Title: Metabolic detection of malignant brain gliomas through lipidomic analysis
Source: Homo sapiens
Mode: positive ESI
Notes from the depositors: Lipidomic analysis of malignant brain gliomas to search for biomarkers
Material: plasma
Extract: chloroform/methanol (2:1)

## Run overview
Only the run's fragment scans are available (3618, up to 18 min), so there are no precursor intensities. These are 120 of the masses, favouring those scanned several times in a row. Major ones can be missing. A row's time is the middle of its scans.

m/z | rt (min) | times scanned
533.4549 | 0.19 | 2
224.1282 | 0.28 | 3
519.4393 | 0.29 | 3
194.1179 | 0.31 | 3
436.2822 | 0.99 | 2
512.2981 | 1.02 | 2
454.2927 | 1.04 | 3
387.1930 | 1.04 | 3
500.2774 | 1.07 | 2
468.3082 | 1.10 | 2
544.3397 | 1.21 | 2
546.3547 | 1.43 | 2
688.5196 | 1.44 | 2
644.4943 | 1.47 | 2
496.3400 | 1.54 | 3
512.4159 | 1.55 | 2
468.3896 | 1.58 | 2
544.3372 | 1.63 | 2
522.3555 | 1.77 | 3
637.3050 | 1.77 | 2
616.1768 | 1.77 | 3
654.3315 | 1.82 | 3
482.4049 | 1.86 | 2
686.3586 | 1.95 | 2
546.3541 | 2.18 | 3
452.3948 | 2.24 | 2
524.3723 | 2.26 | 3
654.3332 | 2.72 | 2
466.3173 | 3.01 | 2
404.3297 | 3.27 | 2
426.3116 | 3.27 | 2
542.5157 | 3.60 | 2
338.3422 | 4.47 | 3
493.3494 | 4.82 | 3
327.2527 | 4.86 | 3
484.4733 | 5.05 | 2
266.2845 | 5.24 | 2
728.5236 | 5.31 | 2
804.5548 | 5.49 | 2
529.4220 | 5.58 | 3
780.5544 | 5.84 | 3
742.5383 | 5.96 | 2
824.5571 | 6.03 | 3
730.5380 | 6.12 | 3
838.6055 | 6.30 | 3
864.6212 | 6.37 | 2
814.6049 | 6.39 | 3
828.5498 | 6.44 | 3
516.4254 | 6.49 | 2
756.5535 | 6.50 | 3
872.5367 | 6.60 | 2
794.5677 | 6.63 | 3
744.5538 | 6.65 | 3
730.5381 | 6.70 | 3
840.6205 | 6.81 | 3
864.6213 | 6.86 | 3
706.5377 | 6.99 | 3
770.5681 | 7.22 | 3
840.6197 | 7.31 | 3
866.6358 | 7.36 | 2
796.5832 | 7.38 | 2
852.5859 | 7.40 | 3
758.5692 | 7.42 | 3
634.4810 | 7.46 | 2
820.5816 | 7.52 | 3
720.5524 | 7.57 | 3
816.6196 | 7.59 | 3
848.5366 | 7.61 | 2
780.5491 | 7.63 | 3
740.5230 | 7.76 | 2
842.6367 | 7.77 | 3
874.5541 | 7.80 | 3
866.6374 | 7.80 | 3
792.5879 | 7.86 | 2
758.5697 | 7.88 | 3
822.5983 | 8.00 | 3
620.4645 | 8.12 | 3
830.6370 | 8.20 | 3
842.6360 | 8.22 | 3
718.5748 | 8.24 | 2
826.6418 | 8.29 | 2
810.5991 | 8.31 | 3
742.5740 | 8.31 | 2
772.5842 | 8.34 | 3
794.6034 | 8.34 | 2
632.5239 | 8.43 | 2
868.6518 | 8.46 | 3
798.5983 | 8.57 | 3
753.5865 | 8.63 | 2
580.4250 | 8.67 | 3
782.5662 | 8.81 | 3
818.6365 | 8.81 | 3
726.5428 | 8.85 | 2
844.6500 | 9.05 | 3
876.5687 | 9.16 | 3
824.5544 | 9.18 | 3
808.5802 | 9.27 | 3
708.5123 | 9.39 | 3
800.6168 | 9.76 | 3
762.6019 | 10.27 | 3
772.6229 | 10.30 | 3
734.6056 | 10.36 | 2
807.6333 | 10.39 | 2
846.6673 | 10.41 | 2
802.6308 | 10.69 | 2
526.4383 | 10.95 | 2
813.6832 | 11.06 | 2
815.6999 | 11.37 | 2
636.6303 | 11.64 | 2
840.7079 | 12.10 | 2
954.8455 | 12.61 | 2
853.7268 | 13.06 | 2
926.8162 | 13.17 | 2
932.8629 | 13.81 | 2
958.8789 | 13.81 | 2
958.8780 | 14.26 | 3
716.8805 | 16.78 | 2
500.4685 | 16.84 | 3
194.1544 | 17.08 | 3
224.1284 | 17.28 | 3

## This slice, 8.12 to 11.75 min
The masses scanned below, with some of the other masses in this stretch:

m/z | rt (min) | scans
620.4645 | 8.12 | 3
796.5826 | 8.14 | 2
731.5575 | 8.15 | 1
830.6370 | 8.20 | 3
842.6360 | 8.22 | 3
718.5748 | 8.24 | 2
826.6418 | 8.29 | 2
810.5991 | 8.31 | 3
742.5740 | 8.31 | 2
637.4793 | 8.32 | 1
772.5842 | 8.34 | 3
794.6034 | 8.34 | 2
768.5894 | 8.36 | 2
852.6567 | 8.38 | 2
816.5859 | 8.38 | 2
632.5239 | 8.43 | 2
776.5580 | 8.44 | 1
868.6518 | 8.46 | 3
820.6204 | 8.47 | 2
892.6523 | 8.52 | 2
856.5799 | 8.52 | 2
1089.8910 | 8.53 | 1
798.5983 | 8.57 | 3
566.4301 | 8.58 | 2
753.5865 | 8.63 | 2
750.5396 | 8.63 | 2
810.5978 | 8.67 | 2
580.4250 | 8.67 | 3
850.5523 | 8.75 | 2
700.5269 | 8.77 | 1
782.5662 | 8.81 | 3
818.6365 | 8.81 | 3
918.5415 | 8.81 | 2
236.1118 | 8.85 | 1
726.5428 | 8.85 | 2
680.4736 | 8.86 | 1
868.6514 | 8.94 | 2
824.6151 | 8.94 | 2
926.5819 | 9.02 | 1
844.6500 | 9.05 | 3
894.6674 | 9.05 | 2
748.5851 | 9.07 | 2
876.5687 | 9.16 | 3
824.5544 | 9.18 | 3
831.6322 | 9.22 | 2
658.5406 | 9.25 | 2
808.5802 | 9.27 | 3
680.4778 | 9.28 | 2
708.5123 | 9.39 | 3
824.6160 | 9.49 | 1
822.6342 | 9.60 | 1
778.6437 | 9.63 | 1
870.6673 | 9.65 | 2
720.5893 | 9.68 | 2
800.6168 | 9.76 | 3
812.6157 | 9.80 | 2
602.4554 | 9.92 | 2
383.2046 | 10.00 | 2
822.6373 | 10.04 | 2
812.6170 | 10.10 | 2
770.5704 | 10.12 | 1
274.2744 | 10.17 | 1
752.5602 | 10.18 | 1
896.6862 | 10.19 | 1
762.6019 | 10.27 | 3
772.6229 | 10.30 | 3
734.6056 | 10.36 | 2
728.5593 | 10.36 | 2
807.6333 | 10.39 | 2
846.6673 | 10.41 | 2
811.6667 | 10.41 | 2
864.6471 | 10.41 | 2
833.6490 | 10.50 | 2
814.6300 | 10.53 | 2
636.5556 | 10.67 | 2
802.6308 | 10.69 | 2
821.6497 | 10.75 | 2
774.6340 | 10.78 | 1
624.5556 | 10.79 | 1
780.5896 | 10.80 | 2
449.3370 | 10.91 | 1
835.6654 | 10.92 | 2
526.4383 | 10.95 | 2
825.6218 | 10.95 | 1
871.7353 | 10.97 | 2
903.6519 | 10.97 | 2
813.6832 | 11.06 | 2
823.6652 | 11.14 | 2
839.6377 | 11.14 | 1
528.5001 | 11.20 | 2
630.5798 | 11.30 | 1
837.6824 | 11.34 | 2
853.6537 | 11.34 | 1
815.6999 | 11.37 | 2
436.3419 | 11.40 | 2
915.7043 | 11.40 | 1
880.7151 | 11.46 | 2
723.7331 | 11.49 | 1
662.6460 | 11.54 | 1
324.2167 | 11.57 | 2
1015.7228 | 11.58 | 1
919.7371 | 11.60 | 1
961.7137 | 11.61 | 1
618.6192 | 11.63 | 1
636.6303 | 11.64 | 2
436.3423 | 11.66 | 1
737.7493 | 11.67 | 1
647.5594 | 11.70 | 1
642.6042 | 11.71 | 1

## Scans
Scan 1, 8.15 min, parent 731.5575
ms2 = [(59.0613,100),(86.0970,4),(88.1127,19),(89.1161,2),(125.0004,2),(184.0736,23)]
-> Tentative composition C43H75N2O7+. This ion alone may not settle the call.
Peak formulas, by exact mass: 59.0613 = C2H7N2+ | 86.0970 = C5H12N+ | 88.1127 = C5H14N+

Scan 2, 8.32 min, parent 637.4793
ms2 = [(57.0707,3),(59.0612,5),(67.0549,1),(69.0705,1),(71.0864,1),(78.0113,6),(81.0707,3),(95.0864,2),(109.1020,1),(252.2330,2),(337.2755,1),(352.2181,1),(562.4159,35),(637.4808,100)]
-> Ion formula C39H66NaO5+; adduct and structure open. This ion alone may not settle the call.

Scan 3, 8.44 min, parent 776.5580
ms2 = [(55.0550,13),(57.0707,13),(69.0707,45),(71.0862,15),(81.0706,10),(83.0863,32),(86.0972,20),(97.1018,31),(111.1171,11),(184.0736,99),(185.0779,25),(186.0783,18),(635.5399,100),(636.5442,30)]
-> Tentative composition C45H79NO7P+. Class: Glycerophospholipids.
Peak formulas, by exact mass: 55.0550 = C4H7+ | 57.0707 = C4H9+ | 69.0707 = C5H9+ | 71.0862 = C5H11+ | 81.0706 = C6H9+ | 83.0863 = C6H11+ | 86.0972 = C5H12N+ | 97.1018 = C7H13+ | 111.1171 = C8H15+ | 184.0736 = C5H15NO4P+

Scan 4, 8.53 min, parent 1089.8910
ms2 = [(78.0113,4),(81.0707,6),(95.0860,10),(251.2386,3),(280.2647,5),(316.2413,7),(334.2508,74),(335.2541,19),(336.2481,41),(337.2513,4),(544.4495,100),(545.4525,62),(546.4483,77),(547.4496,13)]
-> Low-mass fragments fit 95.0860 C7H11+, 81.0707 C6H9+.

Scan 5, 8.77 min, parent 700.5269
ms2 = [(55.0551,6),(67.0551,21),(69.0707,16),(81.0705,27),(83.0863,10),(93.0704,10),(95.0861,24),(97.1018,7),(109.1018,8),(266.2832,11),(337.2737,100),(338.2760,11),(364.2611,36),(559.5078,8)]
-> Ion formula C39H75NO7P+; adduct and structure open. Class: Glycerophospholipids.
Peak formulas, by exact mass: 55.0551 = C4H7+ | 67.0551 = C5H7+ | 69.0707 = C5H9+ | 81.0705 = C6H9+ | 83.0863 = C6H11+ | 93.0704 = C7H9+ | 95.0861 = C7H11+ | 97.1018 = C7H13+ | 109.1018 = C8H13+ | 364.2611 = C22H36O4+•

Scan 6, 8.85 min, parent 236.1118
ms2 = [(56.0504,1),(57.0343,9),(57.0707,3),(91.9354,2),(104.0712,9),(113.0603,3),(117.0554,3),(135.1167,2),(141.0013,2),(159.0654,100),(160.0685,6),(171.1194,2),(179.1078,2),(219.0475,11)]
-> Likely triacetin, CC(=O)OCC(COC(C)=O)OC(C)=O or a close isomer (C9H14O6, [M+NH4]+).
Peak formulas, by exact mass: 57.0343 = C3H5O+ (loss of C6H13NO5) | 159.0654 = C7H11O4+ (loss of C2H7NO2)
Candidates for C9H14O6 [M+NH4]+, with the chance of each: 0.41 triacetin, CC(=O)OCC(COC(C)=O)OC(C)=O | 0.04 1,1-diacetyloxypropan-2-yl acetate, CC(=O)OC(C)C(OC(C)=O)OC(C)=O | 0.55 not listed

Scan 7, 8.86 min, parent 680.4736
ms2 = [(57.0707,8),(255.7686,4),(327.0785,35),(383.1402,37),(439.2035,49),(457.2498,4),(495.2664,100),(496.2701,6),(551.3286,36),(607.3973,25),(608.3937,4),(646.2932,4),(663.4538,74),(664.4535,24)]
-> Low-mass fragments fit 57.0707 C4H9+. Candidate ion formulas, none certain: C35H70NO9S+ 0.11.

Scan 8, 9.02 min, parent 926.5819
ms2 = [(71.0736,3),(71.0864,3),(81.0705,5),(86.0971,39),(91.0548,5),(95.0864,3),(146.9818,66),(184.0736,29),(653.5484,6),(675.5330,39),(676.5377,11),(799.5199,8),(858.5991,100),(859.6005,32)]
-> Low-mass fragments fit 86.0971 C5H12N+, 81.0705 C6H9+.

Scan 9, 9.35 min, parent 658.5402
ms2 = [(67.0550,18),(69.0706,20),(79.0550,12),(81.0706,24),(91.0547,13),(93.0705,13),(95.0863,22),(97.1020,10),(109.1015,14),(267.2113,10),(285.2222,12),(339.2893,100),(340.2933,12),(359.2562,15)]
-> Ion formula C41H72NO5+; adduct and structure open.
Peak formulas, by exact mass: 67.0550 = C5H7+ | 69.0706 = C5H9+ | 79.0550 = C6H7+ | 81.0706 = C6H9+ | 91.0547 = C7H7+ | 93.0705 = C7H9+ | 95.0863 = C7H11+ | 97.1020 = C7H13+ | 109.1015 = C8H13+ | 267.2113 = C20H27+ | 285.2222 = C20H29O+

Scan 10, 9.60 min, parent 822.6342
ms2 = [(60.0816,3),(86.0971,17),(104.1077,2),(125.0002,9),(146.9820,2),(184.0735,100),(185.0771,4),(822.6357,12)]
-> Likely the lipid PC O-40:5 (C48H88NO7P, [M+H]+).
Peak formulas, by exact mass: 86.0971 = C5H12N+ | 125.0002 = C2H6O4P+ | 184.0735 = C5H15NO4P+ | 822.6357 = precursor

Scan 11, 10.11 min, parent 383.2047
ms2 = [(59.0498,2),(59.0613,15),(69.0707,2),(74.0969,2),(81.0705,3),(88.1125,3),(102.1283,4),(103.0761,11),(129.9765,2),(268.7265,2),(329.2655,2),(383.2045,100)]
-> Low-mass fragments fit 103.0761 C5H11O2+, 102.1283 C6H16N+, 88.1125 C5H14N+, 81.0705 C6H9+, 74.0969 C4H12N+, 69.0707 C5H9+, 59.0613 C2H7N2+, 59.0498 C3H7O+.

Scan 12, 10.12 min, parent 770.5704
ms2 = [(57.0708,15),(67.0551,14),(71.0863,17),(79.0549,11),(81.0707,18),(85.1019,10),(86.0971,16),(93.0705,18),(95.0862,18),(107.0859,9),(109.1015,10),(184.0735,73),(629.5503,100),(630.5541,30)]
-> Ion formula C43H81NO8P+; adduct and structure open. Class: Glycerophospholipids.
Peak formulas, by exact mass: 57.0708 = C4H9+ | 67.0551 = C5H7+ | 71.0863 = C5H11+ | 79.0549 = C6H7+ | 81.0707 = C6H9+ | 85.1019 = C6H13+ | 86.0971 = C5H12N+ | 93.0705 = C7H9+ | 95.0862 = C7H11+ | 107.0859 = C8H11+ | 109.1015 = C8H13+ | 184.0735 = C5H15NO4P+

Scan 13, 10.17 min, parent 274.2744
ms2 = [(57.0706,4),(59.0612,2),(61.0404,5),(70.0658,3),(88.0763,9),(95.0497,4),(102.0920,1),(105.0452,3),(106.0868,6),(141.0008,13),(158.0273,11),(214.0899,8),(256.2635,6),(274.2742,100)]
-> Ion formula C16H36NO2+; adduct and structure open.

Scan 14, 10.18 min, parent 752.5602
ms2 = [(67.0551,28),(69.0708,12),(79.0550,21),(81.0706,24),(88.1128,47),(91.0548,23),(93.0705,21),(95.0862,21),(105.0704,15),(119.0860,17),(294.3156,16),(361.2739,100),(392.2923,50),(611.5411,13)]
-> Likely the lipid PE O-38:5 (C43H78NO7P, [M+H]+).
Peak formulas, by exact mass: 67.0551 = C5H7+ | 69.0708 = C5H9+ | 79.0550 = C6H7+ | 81.0706 = C6H9+ | 88.1128 = C5H14N+ | 91.0548 = C7H7+ | 93.0705 = C7H9+ | 95.0862 = C7H11+ | 105.0704 = C8H9+ | 119.0860 = C9H11+ | 294.3156 = C20H40N+ | 361.2739 = C23H37O3+ | 392.2923 = C24H40O4+• | 611.5411 = C41H71O3+ (loss of C2H8NO4P)

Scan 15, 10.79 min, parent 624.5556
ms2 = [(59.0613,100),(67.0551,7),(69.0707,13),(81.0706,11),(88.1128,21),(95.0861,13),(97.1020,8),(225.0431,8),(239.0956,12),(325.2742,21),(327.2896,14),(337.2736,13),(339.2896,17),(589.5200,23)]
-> Ion formula C38H74NO5+; adduct and structure open.
Peak formulas, by exact mass: 67.0551 = C5H7+ | 69.0707 = C5H9+ | 81.0706 = C6H9+ | 95.0861 = C7H11+ | 97.1020 = C7H13+ | 325.2742 = C20H37O3+ | 327.2896 = C20H39O3+ | 339.2896 = C21H39O3+ | 589.5200 = C38H69O4+ (loss of H2O + NH3)

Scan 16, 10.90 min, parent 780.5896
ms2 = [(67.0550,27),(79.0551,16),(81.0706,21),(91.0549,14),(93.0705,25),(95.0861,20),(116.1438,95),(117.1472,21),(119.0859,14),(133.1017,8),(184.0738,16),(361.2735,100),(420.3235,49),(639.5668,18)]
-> Ion formula C45H83NO7P+; adduct and structure open.
Peak formulas, by exact mass: 67.0550 = C5H7+ | 79.0551 = C6H7+ | 81.0706 = C6H9+ | 91.0549 = C7H7+ | 93.0705 = C7H9+ | 95.0861 = C7H11+ | 116.1438 = C7H18N+ | 119.0859 = C9H11+ | 133.1017 = C10H13+ | 184.0738 = C5H15NO4P+ | 420.3235 = C26H44O4+•

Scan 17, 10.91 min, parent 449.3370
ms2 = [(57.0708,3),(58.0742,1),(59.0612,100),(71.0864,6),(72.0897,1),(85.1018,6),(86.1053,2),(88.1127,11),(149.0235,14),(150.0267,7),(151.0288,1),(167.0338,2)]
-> Candidate ion formulas, none certain: C26H45N2O4+ 0.86. Top candidate: [M+H]+ of C26H44N2O4. Under C26H45N2O4+: assigned product ions: 149.0235 C8H5O3+, 88.1127 C5H14N+, 85.1018 C6H13+, 71.0864 C5H11+, 59.0612 C2H7N2+.

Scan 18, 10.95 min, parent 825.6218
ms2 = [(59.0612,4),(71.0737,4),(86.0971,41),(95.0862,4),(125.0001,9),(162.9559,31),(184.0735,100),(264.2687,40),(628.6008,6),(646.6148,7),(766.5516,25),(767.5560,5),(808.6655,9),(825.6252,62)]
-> Precursor loses C3H9N to 766.5516. Low-mass fragments fit 86.0971 C5H12N+.

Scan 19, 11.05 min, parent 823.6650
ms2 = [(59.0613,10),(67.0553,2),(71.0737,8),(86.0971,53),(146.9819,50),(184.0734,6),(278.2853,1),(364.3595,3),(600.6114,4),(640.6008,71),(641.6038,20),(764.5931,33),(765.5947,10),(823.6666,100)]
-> Lipid SM 41:1;O2 (C46H93N2O6P, [M+Na]+); chains and positions are not fixed.
Peak formulas, by exact mass: 59.0613 = C2H7N2+ | 86.0971 = C5H12N+ | 146.9819 = C2H5NaO4P+ | 600.6114 = C41H78NO+ | 640.6008 = C41H79NNaO2+ (loss of C5H14NO4P) | 764.5931 = C43H84NNaO6P+ (loss of C3H9N) | 823.6666 = precursor

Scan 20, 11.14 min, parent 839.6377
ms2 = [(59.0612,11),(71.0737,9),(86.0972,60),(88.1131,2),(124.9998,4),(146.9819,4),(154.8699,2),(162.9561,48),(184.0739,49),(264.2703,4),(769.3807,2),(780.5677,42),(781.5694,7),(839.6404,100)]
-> Appears at about the same time as scan 19, and the two masses fit one molecule, C46H93N2O6P, as [M+Na]+ there and [M+K]+ here. Without that clue: Precursor loses C3H9N to 780.5677. Low-mass fragments fit 86.0972 C5H12N+, 59.0612 C2H7N2+.

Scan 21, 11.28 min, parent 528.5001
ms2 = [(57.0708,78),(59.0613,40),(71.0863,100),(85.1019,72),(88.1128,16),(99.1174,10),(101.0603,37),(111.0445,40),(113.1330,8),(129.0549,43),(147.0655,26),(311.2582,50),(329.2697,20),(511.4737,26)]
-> Ion C32H66NO4+, likely [M+NH4]+ of C32H62O4; structure open.
Peak formulas, by exact mass: 57.0708 = C4H9+ | 71.0863 = C5H11+ | 85.1019 = C6H13+ | 99.1174 = C7H15+ | 101.0603 = C5H9O2+ | 111.0445 = C6H7O2+ | 113.1330 = C8H17+ | 129.0549 = C6H9O3+ | 147.0655 = C6H11O4+ | 329.2697 = C19H37O4+ (loss of C13H29N) | 511.4737 = C32H63O4+ (loss of NH3)
Candidates for C32H62O4 [M+NH4]+, with the chance of each: 0.16 bis(11-methyldodecyl) hexanedioate, CC(C)CCCCCCCCCCOC(=O)CCCCC(=O)OCCCCCCCCCCC(C)C | 0.12 ditridecyl hexanedioate, CCCCCCCCCCCCCOC(=O)CCCCC(=O)OCCCCCCCCCCCCC | 0.72 not listed

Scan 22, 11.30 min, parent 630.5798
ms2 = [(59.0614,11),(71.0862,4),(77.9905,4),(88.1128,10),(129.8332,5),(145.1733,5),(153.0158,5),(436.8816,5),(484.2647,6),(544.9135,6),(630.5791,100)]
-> Ion formula C39H77NNaO3+; adduct and structure open. This ion alone may not settle the call.

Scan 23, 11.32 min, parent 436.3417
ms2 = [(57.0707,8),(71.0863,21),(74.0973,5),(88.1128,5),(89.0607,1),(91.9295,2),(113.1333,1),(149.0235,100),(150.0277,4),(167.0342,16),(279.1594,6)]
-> Ion C26H46NO4+, likely [M+NH4]+ of C26H42O4; structure open. Class: Benzene and substituted derivatives.
Peak formulas, by exact mass: 57.0707 = C4H9+ | 71.0863 = C5H11+ | 149.0235 = C8H5O3+ | 167.0342 = C8H7O4+ | 279.1594 = C16H23O4+ (loss of C10H23N)
Candidates for C26H42O4 [M+NH4]+, with the chance of each: 0.11 Dinonyl phthalate, CCCCCCCCCOC(=O)c1ccccc1C(=O)OCCCCCCCCC | 0.05 Octyl decyl phthalate, CCCCCCCCCCOC(=O)c1ccccc1C(=O)OCCCCCCCC | 0.04 1-O-heptyl 2-O-undecyl benzene-1,2-dicarboxylate, CCCCCCCCCCCOC(=O)c1ccccc1C(=O)OCCCCCCC | 0.03 bis(2-ethylheptyl) benzene-1,2-dicarboxylate, CCCCCC(CC)COC(=O)c1ccccc1C(=O)OCC(CC)CCCCC | 0.77 not listed

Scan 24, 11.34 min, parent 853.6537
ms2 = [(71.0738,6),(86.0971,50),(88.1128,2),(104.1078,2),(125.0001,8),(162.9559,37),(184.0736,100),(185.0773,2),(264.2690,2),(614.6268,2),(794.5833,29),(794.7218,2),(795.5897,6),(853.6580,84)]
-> Precursor loses C3H9N to 794.5833. Low-mass fragments fit 86.0971 C5H12N+.

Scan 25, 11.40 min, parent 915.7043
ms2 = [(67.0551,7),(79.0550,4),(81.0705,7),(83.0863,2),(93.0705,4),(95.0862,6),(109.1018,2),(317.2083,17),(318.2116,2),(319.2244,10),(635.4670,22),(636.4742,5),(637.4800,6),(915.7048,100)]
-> Ion C57H96NaO7+, likely [M+Na]+ of C57H96O7; structure open.
Peak formulas, by exact mass: 67.0551 = C5H7+ | 79.0550 = C6H7+ | 81.0705 = C6H9+ | 83.0863 = C6H11+ | 93.0705 = C7H9+ | 95.0862 = C7H11+ | 109.1018 = C8H13+ | 635.4670 = C39H64NaO5+ | 636.4742 = C39H65NaO5+• | 915.7048 = precursor

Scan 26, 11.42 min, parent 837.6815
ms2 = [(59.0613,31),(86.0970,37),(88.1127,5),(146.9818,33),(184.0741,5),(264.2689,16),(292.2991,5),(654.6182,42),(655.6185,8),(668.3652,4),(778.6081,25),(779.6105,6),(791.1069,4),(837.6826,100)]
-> Ion C47H95N2NaO6P+, likely [M+Na]+ of C47H95N2O6P; structure open. Class: Sphingolipids.
Peak formulas, by exact mass: 59.0613 = C2H7N2+ | 86.0970 = C5H12N+ | 88.1127 = C5H14N+ | 146.9818 = C2H5NaO4P+ | 264.2689 = C18H34N+ | 292.2991 = C18H39NNa+ | 654.6182 = C42H81NNaO2+ (loss of C5H14NO4P) | 837.6826 = precursor

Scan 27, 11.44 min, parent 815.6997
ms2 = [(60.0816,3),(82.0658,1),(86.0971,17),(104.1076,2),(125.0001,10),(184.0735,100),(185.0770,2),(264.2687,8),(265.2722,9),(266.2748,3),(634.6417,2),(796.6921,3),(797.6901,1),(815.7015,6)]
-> Appears at about the same time as scan 26, and the two masses fit one molecule, C47H95N2O6P, as [M+Na]+ there and [M+H]+ here. Fragments are those of a sphingomyelin. Mass fits SM 42:1;O2, C47H95N2O6P, as [M+H]+.
Peak formulas, by exact mass: 86.0971 = C5H12N+ | 125.0001 = C2H6O4P+ | 184.0735 = C5H15NO4P+ | 264.2687 = C18H34N+ | 815.7015 = precursor

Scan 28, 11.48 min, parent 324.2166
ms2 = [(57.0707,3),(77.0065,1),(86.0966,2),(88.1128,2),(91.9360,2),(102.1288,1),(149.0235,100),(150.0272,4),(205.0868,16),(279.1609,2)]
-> Tentatively 2-O-(3-methylbutyl) 1-O-pentyl benzene-1,2-dicarboxylate, CCCCCOC(=O)c1ccccc1C(=O)OCCC(C)C or a related isomer (C18H26O4, [M+NH4]+).
Peak formulas, by exact mass: 149.0235 = C8H5O3+

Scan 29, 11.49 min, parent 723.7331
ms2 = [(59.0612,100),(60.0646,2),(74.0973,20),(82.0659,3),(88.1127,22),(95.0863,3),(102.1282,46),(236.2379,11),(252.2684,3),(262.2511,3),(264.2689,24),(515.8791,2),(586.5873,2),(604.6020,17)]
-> Candidate ion formulas, none certain: C46H95N2O3+ 0.86. Top candidate: [M+H]+ of C46H94N2O3. Under C46H95N2O3+: assigned ions: 264.2689 C18H34N+, 236.2379 C16H30N+, 102.1282 C6H16N+, 88.1127 C5H14N+, 74.0973 C4H12N+, 59.0612 C2H7N2+.

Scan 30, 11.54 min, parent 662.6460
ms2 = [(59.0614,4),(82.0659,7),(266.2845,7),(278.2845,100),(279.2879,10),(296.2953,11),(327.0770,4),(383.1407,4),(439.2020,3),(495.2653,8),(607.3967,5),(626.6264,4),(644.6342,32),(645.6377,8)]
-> Tentatively the lipid Cer 43:2;O2 (C43H83NO3, [M+H]+).
Peak formulas, by exact mass: 82.0659 = C5H8N+ | 266.2845 = C18H36N+ | 278.2845 = C19H36N+ | 296.2953 = C19H38NO+ | 626.6264 = C43H80NO+ (loss of 2 H2O) | 644.6342 = C43H82NO2+ (loss of H2O)

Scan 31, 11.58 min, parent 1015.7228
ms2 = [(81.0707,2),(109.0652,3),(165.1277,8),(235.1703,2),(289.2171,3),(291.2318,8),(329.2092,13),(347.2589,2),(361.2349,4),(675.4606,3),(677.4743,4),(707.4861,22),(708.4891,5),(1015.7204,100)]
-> Low-mass fragments fit 109.0652 C7H9O+, 81.0707 C6H9+.

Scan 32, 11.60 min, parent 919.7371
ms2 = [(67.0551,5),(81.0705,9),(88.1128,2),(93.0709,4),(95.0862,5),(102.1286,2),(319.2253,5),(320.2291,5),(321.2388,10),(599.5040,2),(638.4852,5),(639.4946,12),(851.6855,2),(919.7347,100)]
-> Low-mass fragments fit 102.1286 C6H16N+, 95.0862 C7H11+, 93.0709 C7H9+, 88.1128 C5H14N+, 81.0705 C6H9+, 67.0551 C5H7+.

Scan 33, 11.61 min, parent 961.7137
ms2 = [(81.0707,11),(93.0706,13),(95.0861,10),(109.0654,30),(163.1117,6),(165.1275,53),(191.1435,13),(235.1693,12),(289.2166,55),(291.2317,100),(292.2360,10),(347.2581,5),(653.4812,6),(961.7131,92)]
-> Low-mass fragments fit 109.0654 C7H9O+, 95.0861 C7H11+, 93.0706 C7H9+, 81.0707 C6H9+.

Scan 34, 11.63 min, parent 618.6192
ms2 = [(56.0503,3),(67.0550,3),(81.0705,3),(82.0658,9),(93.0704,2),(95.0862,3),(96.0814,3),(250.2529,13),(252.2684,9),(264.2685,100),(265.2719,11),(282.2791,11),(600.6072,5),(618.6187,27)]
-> Ion formula C41H80NO2+; adduct and structure open.

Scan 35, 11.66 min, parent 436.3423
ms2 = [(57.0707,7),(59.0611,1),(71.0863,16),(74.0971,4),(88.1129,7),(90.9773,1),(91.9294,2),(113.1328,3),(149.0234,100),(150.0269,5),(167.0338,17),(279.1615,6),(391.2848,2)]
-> Ion C26H46NO4+, likely [M+NH4]+ of C26H42O4; structure open. Class: Benzene and substituted derivatives.
Peak formulas, by exact mass: 57.0707 = C4H9+ | 71.0863 = C5H11+ | 149.0234 = C8H5O3+ | 167.0338 = C8H7O4+ | 279.1615 = C16H23O4+ (loss of C10H23N)
Candidates for C26H42O4 [M+NH4]+, with the chance of each: 0.11 Dinonyl phthalate, CCCCCCCCCOC(=O)c1ccccc1C(=O)OCCCCCCCCC | 0.05 Octyl decyl phthalate, CCCCCCCCCCOC(=O)c1ccccc1C(=O)OCCCCCCCC | 0.04 1-O-heptyl 2-O-undecyl benzene-1,2-dicarboxylate, CCCCCCCCCCCOC(=O)c1ccccc1C(=O)OCCCCCCC | 0.03 bis(2-ethylheptyl) benzene-1,2-dicarboxylate, CCCCCC(CC)COC(=O)c1ccccc1C(=O)OCC(CC)CCCCC | 0.77 not listed

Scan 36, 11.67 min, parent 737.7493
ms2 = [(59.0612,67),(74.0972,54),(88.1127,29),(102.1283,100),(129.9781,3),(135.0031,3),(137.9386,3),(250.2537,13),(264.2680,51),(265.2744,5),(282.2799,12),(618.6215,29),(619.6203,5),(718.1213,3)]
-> Candidate ion formulas, none certain: C47H97N2O3+ 0.82. Top candidate: [M+H]+ of C47H96N2O3. Under C47H97N2O3+: assigned ions: 282.2799 C18H36NO+, 250.2537 C17H32N+, 102.1283 C6H16N+, 88.1127 C5H14N+, 74.0972 C4H12N+, 59.0612 C2H7N2+.

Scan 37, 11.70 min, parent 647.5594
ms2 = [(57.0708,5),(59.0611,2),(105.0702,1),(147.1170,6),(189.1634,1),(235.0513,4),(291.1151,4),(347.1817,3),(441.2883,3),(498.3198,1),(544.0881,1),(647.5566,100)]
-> Low-mass fragments fit 147.1170 C11H15+, 105.0702 C8H9+, 59.0611 C2H7N2+, 57.0708 C4H9+.

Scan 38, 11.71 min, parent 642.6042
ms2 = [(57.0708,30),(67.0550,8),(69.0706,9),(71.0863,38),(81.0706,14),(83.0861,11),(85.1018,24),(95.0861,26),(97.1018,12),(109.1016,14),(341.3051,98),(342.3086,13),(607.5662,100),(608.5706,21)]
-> diacylglycerol; DG 18:0_18:0; C39H76O5; [M+NH4]+.
Peak formulas, by exact mass: 57.0708 = C4H9+ | 67.0550 = C5H7+ | 69.0706 = C5H9+ | 71.0863 = C5H11+ | 81.0706 = C6H9+ | 83.0861 = C6H11+ | 85.1018 = C6H13+ | 95.0861 = C7H11+ | 97.1018 = C7H13+ | 109.1016 = C8H13+ | 341.3051 = C21H41O3+ | 607.5662 = C39H75O4+ (loss of H2O + NH3)

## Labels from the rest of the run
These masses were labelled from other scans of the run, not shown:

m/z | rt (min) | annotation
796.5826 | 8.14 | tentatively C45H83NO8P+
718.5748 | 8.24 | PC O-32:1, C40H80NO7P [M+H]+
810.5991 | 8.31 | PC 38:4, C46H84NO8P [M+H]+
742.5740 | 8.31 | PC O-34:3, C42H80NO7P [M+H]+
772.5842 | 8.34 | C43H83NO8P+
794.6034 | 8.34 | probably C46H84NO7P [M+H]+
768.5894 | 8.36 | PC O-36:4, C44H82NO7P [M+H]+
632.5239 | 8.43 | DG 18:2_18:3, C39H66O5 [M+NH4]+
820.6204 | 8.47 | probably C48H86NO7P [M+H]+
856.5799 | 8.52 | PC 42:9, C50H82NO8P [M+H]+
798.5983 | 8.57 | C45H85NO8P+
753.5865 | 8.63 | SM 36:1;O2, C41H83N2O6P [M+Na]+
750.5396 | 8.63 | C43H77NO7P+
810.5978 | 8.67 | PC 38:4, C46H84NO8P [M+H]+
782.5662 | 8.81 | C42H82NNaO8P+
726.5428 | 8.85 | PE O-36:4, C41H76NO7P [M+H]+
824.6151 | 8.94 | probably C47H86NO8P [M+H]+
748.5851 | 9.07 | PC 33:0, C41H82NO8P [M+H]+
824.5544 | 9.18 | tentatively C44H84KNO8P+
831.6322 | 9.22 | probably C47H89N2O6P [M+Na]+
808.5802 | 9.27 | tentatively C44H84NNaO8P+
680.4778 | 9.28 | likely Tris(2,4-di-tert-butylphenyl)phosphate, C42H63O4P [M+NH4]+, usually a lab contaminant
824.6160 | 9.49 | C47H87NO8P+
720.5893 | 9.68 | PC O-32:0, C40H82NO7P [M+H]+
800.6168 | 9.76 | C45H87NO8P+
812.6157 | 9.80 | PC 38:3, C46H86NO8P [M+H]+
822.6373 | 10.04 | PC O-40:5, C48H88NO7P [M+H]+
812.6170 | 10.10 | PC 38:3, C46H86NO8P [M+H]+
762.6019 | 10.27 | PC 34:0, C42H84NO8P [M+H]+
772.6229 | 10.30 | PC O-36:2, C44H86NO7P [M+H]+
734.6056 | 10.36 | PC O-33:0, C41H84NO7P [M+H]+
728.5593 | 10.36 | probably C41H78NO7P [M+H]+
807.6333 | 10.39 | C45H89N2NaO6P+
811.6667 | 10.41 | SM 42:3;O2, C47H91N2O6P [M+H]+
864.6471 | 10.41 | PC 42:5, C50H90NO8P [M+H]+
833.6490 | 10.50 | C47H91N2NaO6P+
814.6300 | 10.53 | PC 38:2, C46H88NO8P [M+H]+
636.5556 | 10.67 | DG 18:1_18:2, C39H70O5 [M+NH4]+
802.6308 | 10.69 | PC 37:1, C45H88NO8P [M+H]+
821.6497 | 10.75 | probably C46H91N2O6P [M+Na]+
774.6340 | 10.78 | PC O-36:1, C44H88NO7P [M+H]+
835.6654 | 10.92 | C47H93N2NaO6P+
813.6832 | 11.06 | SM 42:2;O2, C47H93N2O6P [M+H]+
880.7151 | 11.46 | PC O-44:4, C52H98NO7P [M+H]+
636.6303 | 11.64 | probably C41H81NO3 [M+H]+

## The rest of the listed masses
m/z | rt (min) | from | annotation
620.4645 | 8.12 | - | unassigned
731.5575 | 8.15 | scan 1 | tentatively C43H75N2O7+
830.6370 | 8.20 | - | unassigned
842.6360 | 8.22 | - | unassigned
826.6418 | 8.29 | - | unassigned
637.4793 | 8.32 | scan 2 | probably C39H66NaO5+
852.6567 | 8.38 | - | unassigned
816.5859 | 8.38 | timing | probably [M+Na]+ of the molecule that gives 794.6034 (C46H84NO7P)
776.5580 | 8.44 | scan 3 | tentatively C45H79NO7P+
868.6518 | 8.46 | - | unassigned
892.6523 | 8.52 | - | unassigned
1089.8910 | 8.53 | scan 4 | unassigned
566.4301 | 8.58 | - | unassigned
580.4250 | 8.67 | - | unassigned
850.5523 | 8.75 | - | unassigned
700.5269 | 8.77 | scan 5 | C39H75NO7P+
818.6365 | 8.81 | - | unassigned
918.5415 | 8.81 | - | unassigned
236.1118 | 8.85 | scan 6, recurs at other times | likely triacetin or an isomer, C9H14O6 [M+NH4]+ (perhaps background, or a peak's tail)
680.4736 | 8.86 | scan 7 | unassigned
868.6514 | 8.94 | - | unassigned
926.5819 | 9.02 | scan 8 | unassigned
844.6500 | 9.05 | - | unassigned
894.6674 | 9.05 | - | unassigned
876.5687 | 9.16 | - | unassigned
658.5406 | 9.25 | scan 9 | C41H72NO5+
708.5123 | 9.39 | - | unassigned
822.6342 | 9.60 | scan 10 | likely PC O-40:5, C48H88NO7P [M+H]+
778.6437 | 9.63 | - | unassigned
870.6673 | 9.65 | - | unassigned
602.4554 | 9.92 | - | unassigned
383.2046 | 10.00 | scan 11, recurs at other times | unassigned (perhaps background, or a peak's tail)
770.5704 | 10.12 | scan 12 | C43H81NO8P+
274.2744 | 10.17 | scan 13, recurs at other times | probably C16H36NO2+ (perhaps background, or a peak's tail)
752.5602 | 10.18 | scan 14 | likely PE O-38:5, C43H78NO7P [M+H]+
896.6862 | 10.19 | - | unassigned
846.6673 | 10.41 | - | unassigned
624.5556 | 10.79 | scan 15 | C38H74NO5+
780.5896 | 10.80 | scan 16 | C45H83NO7P+
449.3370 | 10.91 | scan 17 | unassigned
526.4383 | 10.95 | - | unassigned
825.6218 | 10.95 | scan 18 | unassigned
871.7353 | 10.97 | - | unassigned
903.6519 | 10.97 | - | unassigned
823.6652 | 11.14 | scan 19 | SM 41:1;O2, C46H93N2O6P [M+Na]+
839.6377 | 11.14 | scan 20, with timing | probably [M+K]+ of the molecule that gives 823.6652 (SM 41:1;O2)
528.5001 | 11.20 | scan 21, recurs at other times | probably C32H62O4 [M+NH4]+ (perhaps background, or a peak's tail)
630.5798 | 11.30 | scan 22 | probably C39H77NNaO3+
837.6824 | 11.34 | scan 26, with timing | probably [M+Na]+ of the molecule that gives 815.6999 (SM 42:1;O2)
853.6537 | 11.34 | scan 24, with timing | probably [M+K]+ of the molecule that gives 815.6999 (SM 42:1;O2)
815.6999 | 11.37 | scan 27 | SM 42:1;O2, C47H95N2O6P [M+H]+
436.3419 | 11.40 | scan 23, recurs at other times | probably C26H42O4 [M+NH4]+ (perhaps background, or a peak's tail)
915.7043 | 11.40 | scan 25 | probably C57H96O7 [M+Na]+
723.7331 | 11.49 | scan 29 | unassigned
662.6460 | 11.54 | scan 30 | tentatively Cer 43:2;O2, C43H83NO3 [M+H]+
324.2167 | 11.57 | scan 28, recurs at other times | tentatively 2-O-(3-methylbutyl) 1-O-pentyl benzene-1,2-dicarboxylate or an isomer, C18H26O4 [M+NH4]+, usually a lab contaminant (perhaps background, or a peak's tail)
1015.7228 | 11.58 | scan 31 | unassigned
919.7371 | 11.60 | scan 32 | unassigned
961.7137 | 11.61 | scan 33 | unassigned
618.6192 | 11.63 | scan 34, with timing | probably [M+H-H2O]+ of the molecule that gives 636.6303 (C41H81NO3)
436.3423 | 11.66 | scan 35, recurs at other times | probably C26H42O4 [M+NH4]+ (perhaps background, or a peak's tail)
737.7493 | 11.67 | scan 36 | unassigned
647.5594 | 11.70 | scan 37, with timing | probably [M+Na]+ of the molecule that gives 642.6042 (DG 18:0_18:0)
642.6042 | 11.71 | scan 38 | DG 18:0_18:0, C39H76O5 [M+NH4]+

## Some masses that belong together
- At 8.34 min, 2 masses probably come from one molecule, C46H84NO7P: 794.6034 [M+H]+ and 816.5859 [M+Na]+.
- At 11.14 min, 2 masses probably come from one molecule, SM 41:1;O2 (C46H93N2O6P): 823.6652 [M+Na]+ and 839.6377 [M+K]+.
- At 11.37 min, 3 masses probably come from one molecule, SM 42:1;O2 (C47H95N2O6P): 815.6999 [M+H]+, 837.6824 [M+Na]+ and 853.6537 [M+K]+.
- At 11.64 min, 2 masses probably come from one molecule, C41H81NO3: 636.6303 [M+H]+ and 618.6192 [M+H-H2O]+.
- At 11.71 min, 2 masses probably come from one molecule, DG 18:0_18:0 (C39H76O5): 642.6042 [M+NH4]+ and 647.5594 [M+Na]+.